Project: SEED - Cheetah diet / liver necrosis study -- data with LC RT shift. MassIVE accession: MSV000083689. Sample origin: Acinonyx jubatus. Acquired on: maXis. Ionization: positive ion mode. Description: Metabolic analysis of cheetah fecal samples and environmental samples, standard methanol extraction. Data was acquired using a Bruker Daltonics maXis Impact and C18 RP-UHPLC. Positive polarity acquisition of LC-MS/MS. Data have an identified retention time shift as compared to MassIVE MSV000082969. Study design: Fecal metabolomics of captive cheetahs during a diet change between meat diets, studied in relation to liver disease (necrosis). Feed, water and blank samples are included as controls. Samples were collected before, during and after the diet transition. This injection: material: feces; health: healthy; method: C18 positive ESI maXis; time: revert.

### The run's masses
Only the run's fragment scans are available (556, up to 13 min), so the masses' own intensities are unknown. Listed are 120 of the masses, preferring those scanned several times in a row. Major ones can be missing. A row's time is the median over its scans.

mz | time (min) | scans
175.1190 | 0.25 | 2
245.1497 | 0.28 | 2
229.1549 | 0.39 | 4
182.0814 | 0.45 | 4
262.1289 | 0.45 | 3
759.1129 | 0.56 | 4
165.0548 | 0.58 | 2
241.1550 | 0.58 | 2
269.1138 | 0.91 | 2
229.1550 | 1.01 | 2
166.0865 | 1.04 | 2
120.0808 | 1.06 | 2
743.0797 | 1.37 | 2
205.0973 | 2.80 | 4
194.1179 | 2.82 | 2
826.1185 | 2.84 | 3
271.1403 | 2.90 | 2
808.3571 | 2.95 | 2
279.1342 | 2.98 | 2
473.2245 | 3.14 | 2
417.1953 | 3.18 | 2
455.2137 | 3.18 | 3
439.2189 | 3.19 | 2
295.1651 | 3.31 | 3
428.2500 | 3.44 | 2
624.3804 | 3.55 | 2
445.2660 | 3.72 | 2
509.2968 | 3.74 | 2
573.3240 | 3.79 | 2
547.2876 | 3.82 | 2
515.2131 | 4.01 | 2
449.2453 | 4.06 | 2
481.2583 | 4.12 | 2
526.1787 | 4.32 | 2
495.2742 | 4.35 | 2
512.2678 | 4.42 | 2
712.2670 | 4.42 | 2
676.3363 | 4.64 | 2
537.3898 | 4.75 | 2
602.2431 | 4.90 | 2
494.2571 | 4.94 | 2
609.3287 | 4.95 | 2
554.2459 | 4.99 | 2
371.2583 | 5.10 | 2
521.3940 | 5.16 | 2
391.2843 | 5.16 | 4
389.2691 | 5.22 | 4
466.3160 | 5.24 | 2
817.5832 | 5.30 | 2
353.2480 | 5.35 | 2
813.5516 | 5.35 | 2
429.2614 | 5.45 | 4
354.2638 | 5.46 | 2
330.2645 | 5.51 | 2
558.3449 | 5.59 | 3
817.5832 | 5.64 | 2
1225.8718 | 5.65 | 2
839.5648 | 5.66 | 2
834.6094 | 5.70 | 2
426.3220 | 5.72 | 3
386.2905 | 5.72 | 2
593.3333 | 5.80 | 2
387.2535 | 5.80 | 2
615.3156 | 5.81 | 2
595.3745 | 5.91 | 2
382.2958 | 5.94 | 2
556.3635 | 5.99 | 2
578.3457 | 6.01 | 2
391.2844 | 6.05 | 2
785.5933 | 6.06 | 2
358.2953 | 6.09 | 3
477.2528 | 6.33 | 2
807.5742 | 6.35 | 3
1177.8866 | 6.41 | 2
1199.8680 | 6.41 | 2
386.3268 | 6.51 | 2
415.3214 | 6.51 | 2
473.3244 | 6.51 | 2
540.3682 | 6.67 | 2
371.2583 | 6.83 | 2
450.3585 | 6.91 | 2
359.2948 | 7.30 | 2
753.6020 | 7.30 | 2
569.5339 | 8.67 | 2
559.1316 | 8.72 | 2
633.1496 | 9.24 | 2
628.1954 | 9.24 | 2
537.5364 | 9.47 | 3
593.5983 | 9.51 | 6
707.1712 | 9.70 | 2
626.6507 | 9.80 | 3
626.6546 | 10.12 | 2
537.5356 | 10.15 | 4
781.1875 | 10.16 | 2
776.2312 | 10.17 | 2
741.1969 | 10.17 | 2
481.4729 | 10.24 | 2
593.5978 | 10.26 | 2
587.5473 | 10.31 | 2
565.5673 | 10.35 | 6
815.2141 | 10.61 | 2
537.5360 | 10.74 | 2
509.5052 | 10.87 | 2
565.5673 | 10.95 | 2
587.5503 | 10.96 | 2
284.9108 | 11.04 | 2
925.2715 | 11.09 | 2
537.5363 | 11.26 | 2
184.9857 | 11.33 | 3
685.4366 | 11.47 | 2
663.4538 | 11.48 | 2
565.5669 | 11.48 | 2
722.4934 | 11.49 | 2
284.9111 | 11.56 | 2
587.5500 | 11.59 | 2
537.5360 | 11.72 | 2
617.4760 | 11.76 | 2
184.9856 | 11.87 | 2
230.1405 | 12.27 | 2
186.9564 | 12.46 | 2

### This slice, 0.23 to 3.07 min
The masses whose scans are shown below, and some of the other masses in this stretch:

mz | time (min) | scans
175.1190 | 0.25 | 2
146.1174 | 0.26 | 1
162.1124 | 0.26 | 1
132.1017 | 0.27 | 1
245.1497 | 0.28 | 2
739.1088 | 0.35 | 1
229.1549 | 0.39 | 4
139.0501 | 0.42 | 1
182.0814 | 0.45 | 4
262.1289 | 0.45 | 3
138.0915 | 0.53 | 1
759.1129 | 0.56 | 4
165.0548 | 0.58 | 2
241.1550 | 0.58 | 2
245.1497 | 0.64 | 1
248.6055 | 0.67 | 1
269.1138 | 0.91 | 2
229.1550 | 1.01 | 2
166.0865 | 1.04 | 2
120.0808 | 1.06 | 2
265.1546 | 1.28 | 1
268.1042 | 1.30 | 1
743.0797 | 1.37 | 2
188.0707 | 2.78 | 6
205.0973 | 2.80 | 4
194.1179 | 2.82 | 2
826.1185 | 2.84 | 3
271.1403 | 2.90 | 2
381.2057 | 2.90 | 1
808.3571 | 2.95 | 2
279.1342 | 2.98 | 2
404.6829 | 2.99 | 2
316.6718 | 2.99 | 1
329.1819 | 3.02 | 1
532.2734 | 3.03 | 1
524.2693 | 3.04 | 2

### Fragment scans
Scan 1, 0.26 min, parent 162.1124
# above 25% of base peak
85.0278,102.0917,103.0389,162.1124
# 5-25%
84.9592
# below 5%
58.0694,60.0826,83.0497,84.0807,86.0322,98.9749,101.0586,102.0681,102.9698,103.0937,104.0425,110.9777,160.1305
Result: Composition C7H16NO3+; not identified further.
Peaks:
- 162.1124 C7H16NO3+ precursor
- 103.0389 C4H7O3+
- 102.0917 C5H12NO+
- 85.0278 C4H5O2+

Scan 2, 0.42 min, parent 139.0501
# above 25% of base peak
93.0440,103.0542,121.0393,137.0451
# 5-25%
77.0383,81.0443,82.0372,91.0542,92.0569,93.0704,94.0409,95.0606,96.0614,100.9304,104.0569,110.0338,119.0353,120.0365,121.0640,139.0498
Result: Tentatively Urocanic acid, O=C(O)C=Cc1cnc[nH]1 (C6H6N2O2, [M+H]+). This scan alone may not settle the call.
Possible structures for C6H6N2O2 [M+H]+ (probability):
- Urocanic acid, O=C(O)C=Cc1cnc[nH]1, p=56%
- 2-aminonicotinic acid, Nc1ncccc1C(=O)O, p=3%
- 1H-1,4-diazepine-2-carboxylic acid, O=C(O)C1=CN=CC=CN1, p=3%
- other, p=38%
Peaks:
- 121.0393 C6H5N2O+
- 95.0606 C5H7N2+
- 93.0440 C5H5N2+
- 81.0443 C4H5N2+

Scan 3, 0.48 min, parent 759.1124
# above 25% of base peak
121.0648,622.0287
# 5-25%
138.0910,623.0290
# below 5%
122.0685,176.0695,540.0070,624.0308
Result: Small ions: 138.0910 C8H12NO+, 121.0648 C8H9O+.

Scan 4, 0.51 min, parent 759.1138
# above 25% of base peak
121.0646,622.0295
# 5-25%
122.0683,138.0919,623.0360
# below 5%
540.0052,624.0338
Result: Small ions: 138.0919 C8H12NO+, 121.0646 C8H9O+.

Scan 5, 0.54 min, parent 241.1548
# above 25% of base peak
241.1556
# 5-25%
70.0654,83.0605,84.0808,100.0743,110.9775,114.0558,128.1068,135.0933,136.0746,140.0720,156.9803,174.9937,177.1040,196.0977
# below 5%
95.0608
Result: Likely formula C12H20N2O3 ([M+H]+, ion C12H21N2O3+).
Peaks:
- 241.1556 C12H21N2O3+ precursor
- 196.0977 C10H14NO3+
- 128.1068 C7H14NO+
- 114.0558 C5H8NO2+
- 95.0608 C5H7N2+
- 84.0808 C5H10N+
- 83.0605 C4H7N2+
- 70.0654 C4H8N+

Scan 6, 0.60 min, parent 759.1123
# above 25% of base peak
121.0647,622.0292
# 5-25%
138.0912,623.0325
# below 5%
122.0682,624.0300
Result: Small ions: 138.0912 C8H12NO+, 121.0647 C8H9O+.

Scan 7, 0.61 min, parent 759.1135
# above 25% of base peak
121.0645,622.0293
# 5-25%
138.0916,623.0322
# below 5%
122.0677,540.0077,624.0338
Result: Small ions: 138.0916 C8H12NO+, 121.0645 C8H9O+.

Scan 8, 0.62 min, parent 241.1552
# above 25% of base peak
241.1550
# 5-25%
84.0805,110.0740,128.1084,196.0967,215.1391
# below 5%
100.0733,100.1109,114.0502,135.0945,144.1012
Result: Composition C12H21N2O3+; not identified further. This scan alone may not settle the call.
Peaks:
- 241.1550 C12H21N2O3+ precursor
- 215.1391 C10H19N2O3+
- 196.0967 C10H14NO3+
- 144.1012 C7H14NO2+
- 84.0805 C5H10N+

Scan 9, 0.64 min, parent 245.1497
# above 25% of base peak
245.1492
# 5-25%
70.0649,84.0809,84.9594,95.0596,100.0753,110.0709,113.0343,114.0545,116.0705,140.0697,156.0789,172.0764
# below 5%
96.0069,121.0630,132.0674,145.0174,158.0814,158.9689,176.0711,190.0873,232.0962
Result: Likely formula C11H20N2O4 ([M+H]+, ion C11H21N2O4+). Likely class: Carboxylic acids and derivatives.
Peaks:
- 245.1492 C11H21N2O4+ precursor
- 158.0814 C7H12NO3+
- 140.0697 C7H10NO2+
- 132.0674 C8H8N2+•
- 116.0705 C5H10NO2+
- 114.0545 C5H8NO2+
- 113.0343 C4H5N2O2+
- 100.0753 C5H10NO+
- 95.0596 C5H7N2+
- 84.0809 C5H10N+
- 70.0649 C4H8N+

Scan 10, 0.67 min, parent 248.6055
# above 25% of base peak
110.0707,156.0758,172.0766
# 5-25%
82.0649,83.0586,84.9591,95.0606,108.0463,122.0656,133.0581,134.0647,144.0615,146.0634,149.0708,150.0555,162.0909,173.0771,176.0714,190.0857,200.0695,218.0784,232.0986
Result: No confident match or formula.

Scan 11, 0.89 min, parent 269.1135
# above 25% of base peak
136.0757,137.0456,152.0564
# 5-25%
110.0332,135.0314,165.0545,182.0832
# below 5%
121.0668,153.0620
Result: Composition C12H17N2O5+; not identified further. This scan alone may not settle the call.

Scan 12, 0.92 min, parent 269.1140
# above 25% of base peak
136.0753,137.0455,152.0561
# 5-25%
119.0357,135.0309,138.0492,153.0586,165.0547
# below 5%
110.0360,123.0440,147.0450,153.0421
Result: Ion formula probably C12H17N2O5+. Likely class: Carboxylic acids and derivatives. This scan alone may not settle the call.
Peaks:
- 165.0547 C9H9O3+
- 152.0561 C4H10NO5+
- 147.0450 C9H7O2+
- 136.0753 C8H10NO+
- 135.0309 C7H5NO2+•
- 123.0440 C7H7O2+

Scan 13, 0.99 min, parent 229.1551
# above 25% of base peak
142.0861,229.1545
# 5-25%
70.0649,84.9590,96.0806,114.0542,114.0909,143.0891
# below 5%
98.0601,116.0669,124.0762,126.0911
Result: Tentatively Tmap, CC(C(=O)N1CCCC1C(=O)[O-])[N+](C)(C)C (C11H21N2O3, [M]+).
Possible structures (probability):
- Tmap, CC(C(=O)N1CCCC1C(=O)[O-])[N+](C)(C)C as [M]+, p=68%
- C[N+](C)(C)CCC(=O)N1CCCC1C(=O)O as [M]+ (in silico), p=3%
- other, p=29%
Peaks:
- 229.1545 C11H21N2O3+ precursor
- 142.0861 C7H12NO2+
- 124.0762 C7H10NO+
- 114.0909 C6H12NO+
- 114.0542 C5H8NO2+
- 98.0601 C5H8NO+
- 96.0806 C6H10N+
- 70.0649 C4H8N+

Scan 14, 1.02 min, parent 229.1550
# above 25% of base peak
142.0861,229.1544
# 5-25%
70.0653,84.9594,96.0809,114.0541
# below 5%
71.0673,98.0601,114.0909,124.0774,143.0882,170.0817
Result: Tentatively Tmap, CC(C(=O)N1CCCC1C(=O)[O-])[N+](C)(C)C (C11H21N2O3, [M]+).
Possible structures (probability):
- Tmap, CC(C(=O)N1CCCC1C(=O)[O-])[N+](C)(C)C as [M]+, p=68%
- C[N+](C)(C)CCC(=O)N1CCCC1C(=O)O as [M]+ (in silico), p=3%
- other, p=29%
Peaks:
- 229.1544 C11H21N2O3+ precursor
- 142.0861 C7H12NO2+
- 114.0909 C6H12NO+
- 114.0541 C5H8NO2+
- 96.0809 C6H10N+
- 70.0653 C4H8N+

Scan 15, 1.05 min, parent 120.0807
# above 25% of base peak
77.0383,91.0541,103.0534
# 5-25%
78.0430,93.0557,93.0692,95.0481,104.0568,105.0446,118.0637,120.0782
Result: Composition C8H10N+; not identified further. This scan alone may not settle the call.
Peaks:
- 103.0534 C8H7+
- 93.0692 C7H9+
- 91.0541 C7H7+
- 77.0383 C6H5+

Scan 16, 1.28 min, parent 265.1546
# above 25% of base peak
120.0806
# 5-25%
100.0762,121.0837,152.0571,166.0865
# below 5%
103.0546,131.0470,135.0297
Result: [M+H]+ of C14H20N2O3; a weak lead is 2-(5-aminopentanoylamino)-3-phenylpropanoic acid, NCCCCC(=O)NC(Cc1ccccc1)C(=O)O or something close to it. Likely class: Carboxylic acids and derivatives.
Possible structures for C14H20N2O3 [M+H]+ (probability):
- 2-(5-aminopentanoylamino)-3-phenylpropanoic acid, NCCCCC(=O)NC(Cc1ccccc1)C(=O)O, p=24%
- 2-(4-aminopentanoylamino)-3-phenylpropanoic acid, CC(N)CCC(=O)NC(Cc1ccccc1)C(=O)O, p=11%
- 2-[(4-amino-2-methylbutanoyl)amino]-3-phenylpropanoic acid, CC(CCN)C(=O)NC(Cc1ccccc1)C(=O)O, p=4%
- other, p=61%
Peaks:
- 166.0865 C9H12NO2+
- 152.0571 C7H8N2O2+•
- 120.0806 C8H10N+
- 103.0546 C8H7+
- 100.0762 C5H10NO+

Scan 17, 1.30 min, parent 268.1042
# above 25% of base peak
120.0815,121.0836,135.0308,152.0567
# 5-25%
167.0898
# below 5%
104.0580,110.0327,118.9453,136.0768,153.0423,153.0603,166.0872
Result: Tentatively 2'-Deoxyguanosine, N=c1nc(O)c2ncn(C3CC(O)C(CO)O3)c2[nH]1 (C10H13N5O4, [M+H]+). Likely class: Purine nucleosides.
Possible structures for C10H13N5O4 [M+H]+ (probability):
- 2'-Deoxyguanosine, N=c1nc(O)c2ncn(C3CC(O)C(CO)O3)c2[nH]1, p=57%
- Nc1nc(=O)c2ncn(C3OC(CO)CC3O)c2[nH]1, p=4%
- other, p=39%
Peaks:
- 152.0567 C5H6N5O+
- 135.0308 C5H3N4O+
- 120.0815 C8H10N+

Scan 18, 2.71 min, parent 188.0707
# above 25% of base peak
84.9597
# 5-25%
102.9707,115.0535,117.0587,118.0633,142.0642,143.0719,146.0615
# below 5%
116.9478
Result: Composition C11H10NO2+; not identified further. Much of the strong signal is not assigned to this ion.

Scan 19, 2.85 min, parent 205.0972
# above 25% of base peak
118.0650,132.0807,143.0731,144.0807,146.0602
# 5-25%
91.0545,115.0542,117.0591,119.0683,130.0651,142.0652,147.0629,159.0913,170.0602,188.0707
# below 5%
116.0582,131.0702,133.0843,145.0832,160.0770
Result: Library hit: Tryptophan; C11H12N2O2; [M+H]+; NC(Cc1c[nH]c2ccccc12)C(=O)O. Compound class: Indoles and derivatives.
Peaks:
- 188.0707 C11H10NO2+
- 170.0602 C11H8NO+
- 159.0913 C10H11N2+ tryptophan immonium
- 146.0602 C9H8NO+
- 144.0807 C10H10N+
- 143.0731 C10H9N+•
- 142.0652 C10H8N+
- 132.0807 C9H10N+ from *Cc1c[nH]c2ccccc12
- 130.0651 C9H8N+ indolylmethyl (quinolinium)
- 118.0650 C8H8N+ from *c1c[nH]c2ccccc12
- 115.0542 C9H7+
- 91.0545 C7H7+

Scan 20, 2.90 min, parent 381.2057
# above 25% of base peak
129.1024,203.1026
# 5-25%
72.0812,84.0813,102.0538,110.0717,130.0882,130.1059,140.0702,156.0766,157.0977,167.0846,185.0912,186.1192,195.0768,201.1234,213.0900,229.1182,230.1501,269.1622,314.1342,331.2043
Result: Small ions: 157.0977 C7H13N2O2+, 156.0766 C6H10N3O2+, 129.1024 C6H13N2O+, 84.0813 C5H10N+, 72.0812 C4H10N+. Often a marker: 84.0813 (lysine or pipecolate immonium); isomers are possible.

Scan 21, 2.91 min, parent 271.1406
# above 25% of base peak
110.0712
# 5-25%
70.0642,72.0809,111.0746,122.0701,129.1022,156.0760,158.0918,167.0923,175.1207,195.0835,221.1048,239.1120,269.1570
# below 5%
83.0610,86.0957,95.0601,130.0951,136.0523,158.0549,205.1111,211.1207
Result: Likely formula C11H18N4O4 ([M+H]+, ion C11H19N4O4+). Likely class: Carboxylic acids and derivatives.
Peaks:
- 167.0923 C7H11N4O+
- 158.0918 C6H12N3O2+
- 156.0760 C6H10N3O2+
- 129.1022 C6H13N2O+
- 110.0712 C5H8N3+
- 95.0601 C5H7N2+
- 86.0957 C5H12N+
- 83.0610 C4H7N2+
- 72.0809 C4H10N+
- 70.0642 C4H8N+

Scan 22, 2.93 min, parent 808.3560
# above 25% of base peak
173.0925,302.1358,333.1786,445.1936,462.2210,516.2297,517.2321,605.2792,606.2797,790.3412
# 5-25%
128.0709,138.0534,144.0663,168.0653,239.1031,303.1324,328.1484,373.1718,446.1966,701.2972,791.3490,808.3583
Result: [M+H]+ of C32H53N7O17; a weak lead is CC(=O)NC1C(O)OC(CO)C(O)C1OC(C)C(=O)NC(C)C(=O)NC(CCC(=O)NC(CCCC(N)C(=O)O)C(=O)NC(C)C(=O)NC(C)C(=O)O)C(=O)O or something close to it. Likely class: Polypeptides.
Peaks:
- 808.3583 C32H54N7O17+ precursor
- 701.2972 C29H45N6O14+
- 445.1936 C18H29N4O9+
- 173.0925 C7H13N2O3+
- 168.0653 C8H10NO3+
- 144.0663 C6H10NO3+
- 138.0534 C5H6N4O+•
- 128.0709 C6H10NO2+

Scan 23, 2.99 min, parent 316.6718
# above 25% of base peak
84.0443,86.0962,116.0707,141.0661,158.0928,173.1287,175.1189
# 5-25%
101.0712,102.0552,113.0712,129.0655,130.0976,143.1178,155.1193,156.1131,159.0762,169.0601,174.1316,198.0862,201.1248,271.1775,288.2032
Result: Small ions: 116.0707 C5H10NO2+, 113.0712 C5H9N2O+, 102.0552 C4H8NO2+, 101.0712 C4H9N2O+, 86.0962 C5H12N+, 84.0443 C4H6NO+. Often a marker: 86.0962 (leucine or isoleucine immonium), 84.0443 (glutamate or glutamine fragment); isomers are possible.

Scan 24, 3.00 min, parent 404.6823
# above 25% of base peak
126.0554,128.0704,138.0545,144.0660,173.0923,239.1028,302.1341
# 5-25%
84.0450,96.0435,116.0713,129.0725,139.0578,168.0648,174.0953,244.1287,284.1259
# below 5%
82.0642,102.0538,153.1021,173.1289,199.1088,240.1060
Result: Small ions: 173.0923 C7H13N2O3+, 144.0660 C6H10NO3+, 128.0704 C6H10NO2+, 126.0554 C6H8NO2+, 84.0450 C4H6NO+.

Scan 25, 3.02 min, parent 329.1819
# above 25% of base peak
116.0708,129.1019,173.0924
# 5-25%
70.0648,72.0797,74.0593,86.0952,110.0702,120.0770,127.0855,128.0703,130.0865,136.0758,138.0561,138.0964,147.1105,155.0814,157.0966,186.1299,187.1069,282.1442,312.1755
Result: Likely formula C14H24N4O5 ([M+H]+, ion C14H25N4O5+).
Possible structures for C14H24N4O5 [M+H]+ (probability):
- CC(C)C(NC(=O)CN)C(=O)NCC(=O)N1CCCC1C(=O)O (in silico), p=17%
- other, p=83%
Peaks:
- 282.1442 C13H20N3O4+
- 187.1069 C8H15N2O3+
- 173.0924 C7H13N2O3+
- 157.0966 C7H13N2O2+
- 155.0814 C7H11N2O2+
- 136.0758 C8H10NO+
- 130.0865 C6H12NO2+
- 129.1019 C6H13N2O+
- 128.0703 C6H10NO2+
- 120.0770 C3H10N3O2+
- 116.0708 C5H10NO2+
- 74.0593 C3H8NO+
- 70.0648 C4H8N+

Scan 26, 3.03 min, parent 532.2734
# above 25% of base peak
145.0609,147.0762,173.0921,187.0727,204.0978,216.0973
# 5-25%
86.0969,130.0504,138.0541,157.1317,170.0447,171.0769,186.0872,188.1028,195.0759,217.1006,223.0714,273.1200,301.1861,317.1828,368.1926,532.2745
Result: Likely formula C21H37N7O9 ([M+H]+, ion C21H38N7O9+).
Peaks:
- 532.2745 C21H38N7O9+ precursor
- 317.1828 C13H25N4O5+
- 273.1200 C10H17N4O5+
- 223.0714 C10H11N2O4+
- 216.0973 C8H14N3O4+
- 204.0978 C7H14N3O4+
- 195.0759 C9H11N2O3+
- 188.1028 C7H14N3O3+
- 187.0727 C8H7N6+
- 186.0872 C7H12N3O3+
- 173.0921 C7H13N2O3+
- 171.0769 C7H11N2O3+
- 170.0447 C7H8NO4+
- 147.0762 C5H11N2O3+
- 145.0609 C5H9N2O3+
- 138.0541 C7H8NO2+
- 130.0504 C5H8NO3+
- 86.0969 C5H12N+

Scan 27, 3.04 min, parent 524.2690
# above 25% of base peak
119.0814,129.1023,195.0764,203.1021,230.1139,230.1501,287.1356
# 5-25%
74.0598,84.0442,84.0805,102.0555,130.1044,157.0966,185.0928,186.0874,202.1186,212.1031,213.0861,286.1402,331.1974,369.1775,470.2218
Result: Small ions: 129.1023 C6H13N2O+, 119.0814 C4H11N2O2+, 102.0555 C4H8NO2+, 84.0805 C5H10N+, 84.0442 C4H6NO+, 74.0598 C3H8NO+.

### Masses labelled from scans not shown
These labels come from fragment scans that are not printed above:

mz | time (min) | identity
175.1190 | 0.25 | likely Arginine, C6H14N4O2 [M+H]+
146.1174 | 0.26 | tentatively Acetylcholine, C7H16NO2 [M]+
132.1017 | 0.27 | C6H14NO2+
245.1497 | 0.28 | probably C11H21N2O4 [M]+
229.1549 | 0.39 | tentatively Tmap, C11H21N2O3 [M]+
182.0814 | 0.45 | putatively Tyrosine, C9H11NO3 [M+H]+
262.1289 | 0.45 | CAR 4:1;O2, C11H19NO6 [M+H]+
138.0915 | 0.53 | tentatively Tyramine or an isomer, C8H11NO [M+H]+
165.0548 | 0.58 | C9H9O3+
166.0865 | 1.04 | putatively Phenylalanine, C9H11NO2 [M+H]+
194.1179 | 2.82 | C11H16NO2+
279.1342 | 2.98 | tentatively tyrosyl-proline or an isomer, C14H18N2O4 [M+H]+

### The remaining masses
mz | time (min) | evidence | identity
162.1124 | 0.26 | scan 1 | C7H16NO3+
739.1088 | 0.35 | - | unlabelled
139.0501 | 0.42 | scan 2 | tentatively Urocanic acid, C6H6N2O2 [M+H]+
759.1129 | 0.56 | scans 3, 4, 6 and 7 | unlabelled
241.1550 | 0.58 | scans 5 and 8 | probably C12H20N2O3 [M+H]+
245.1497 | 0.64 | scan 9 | probably C11H20N2O4 [M+H]+
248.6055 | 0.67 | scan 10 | unlabelled
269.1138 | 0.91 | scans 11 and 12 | probably C12H17N2O5+
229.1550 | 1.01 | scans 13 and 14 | tentatively Tmap, C11H21N2O3 [M]+
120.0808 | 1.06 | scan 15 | probably C8H10N+
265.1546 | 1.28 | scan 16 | tentatively 2-(5-aminopentanoylamino)-3-phenylpropanoic acid or an isomer, C14H20N2O3 [M+H]+
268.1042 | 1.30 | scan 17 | tentatively 2'-Deoxyguanosine, C10H13N5O4 [M+H]+
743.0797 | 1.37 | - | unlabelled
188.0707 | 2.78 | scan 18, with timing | probably [M+H-NH3]+ of the molecule that gives 205.0973 (putatively Tryptophan)
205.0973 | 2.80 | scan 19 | putatively Tryptophan, C11H12N2O2 [M+H]+
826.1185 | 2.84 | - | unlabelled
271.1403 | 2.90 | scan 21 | probably C11H18N4O4 [M+H]+
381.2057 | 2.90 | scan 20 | unlabelled
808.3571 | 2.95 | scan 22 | tentatively CC(=O)NC1C(O)OC(CO)C(O)C1OC(C)C(=O)NC(C)C(=O)NC(CCC(=O)NC(CCCC(N)C(=O)O)C(=O)NC(C)C(=O)NC(C)C(=O)O)C(=O)O or an isomer, C32H53N7O17 [M+H]+
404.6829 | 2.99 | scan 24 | unlabelled
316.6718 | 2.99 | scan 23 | unlabelled
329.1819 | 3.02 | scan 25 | probably C14H24N4O5 [M+H]+
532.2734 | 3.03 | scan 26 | probably C21H37N7O9 [M+H]+
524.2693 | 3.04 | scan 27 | unlabelled

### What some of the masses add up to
- At 2.80 min, 2 masses probably come from one molecule, putatively Tryptophan (C11H12N2O2): 205.0973 [M+H]+ and 188.0707 [M+H-NH3]+.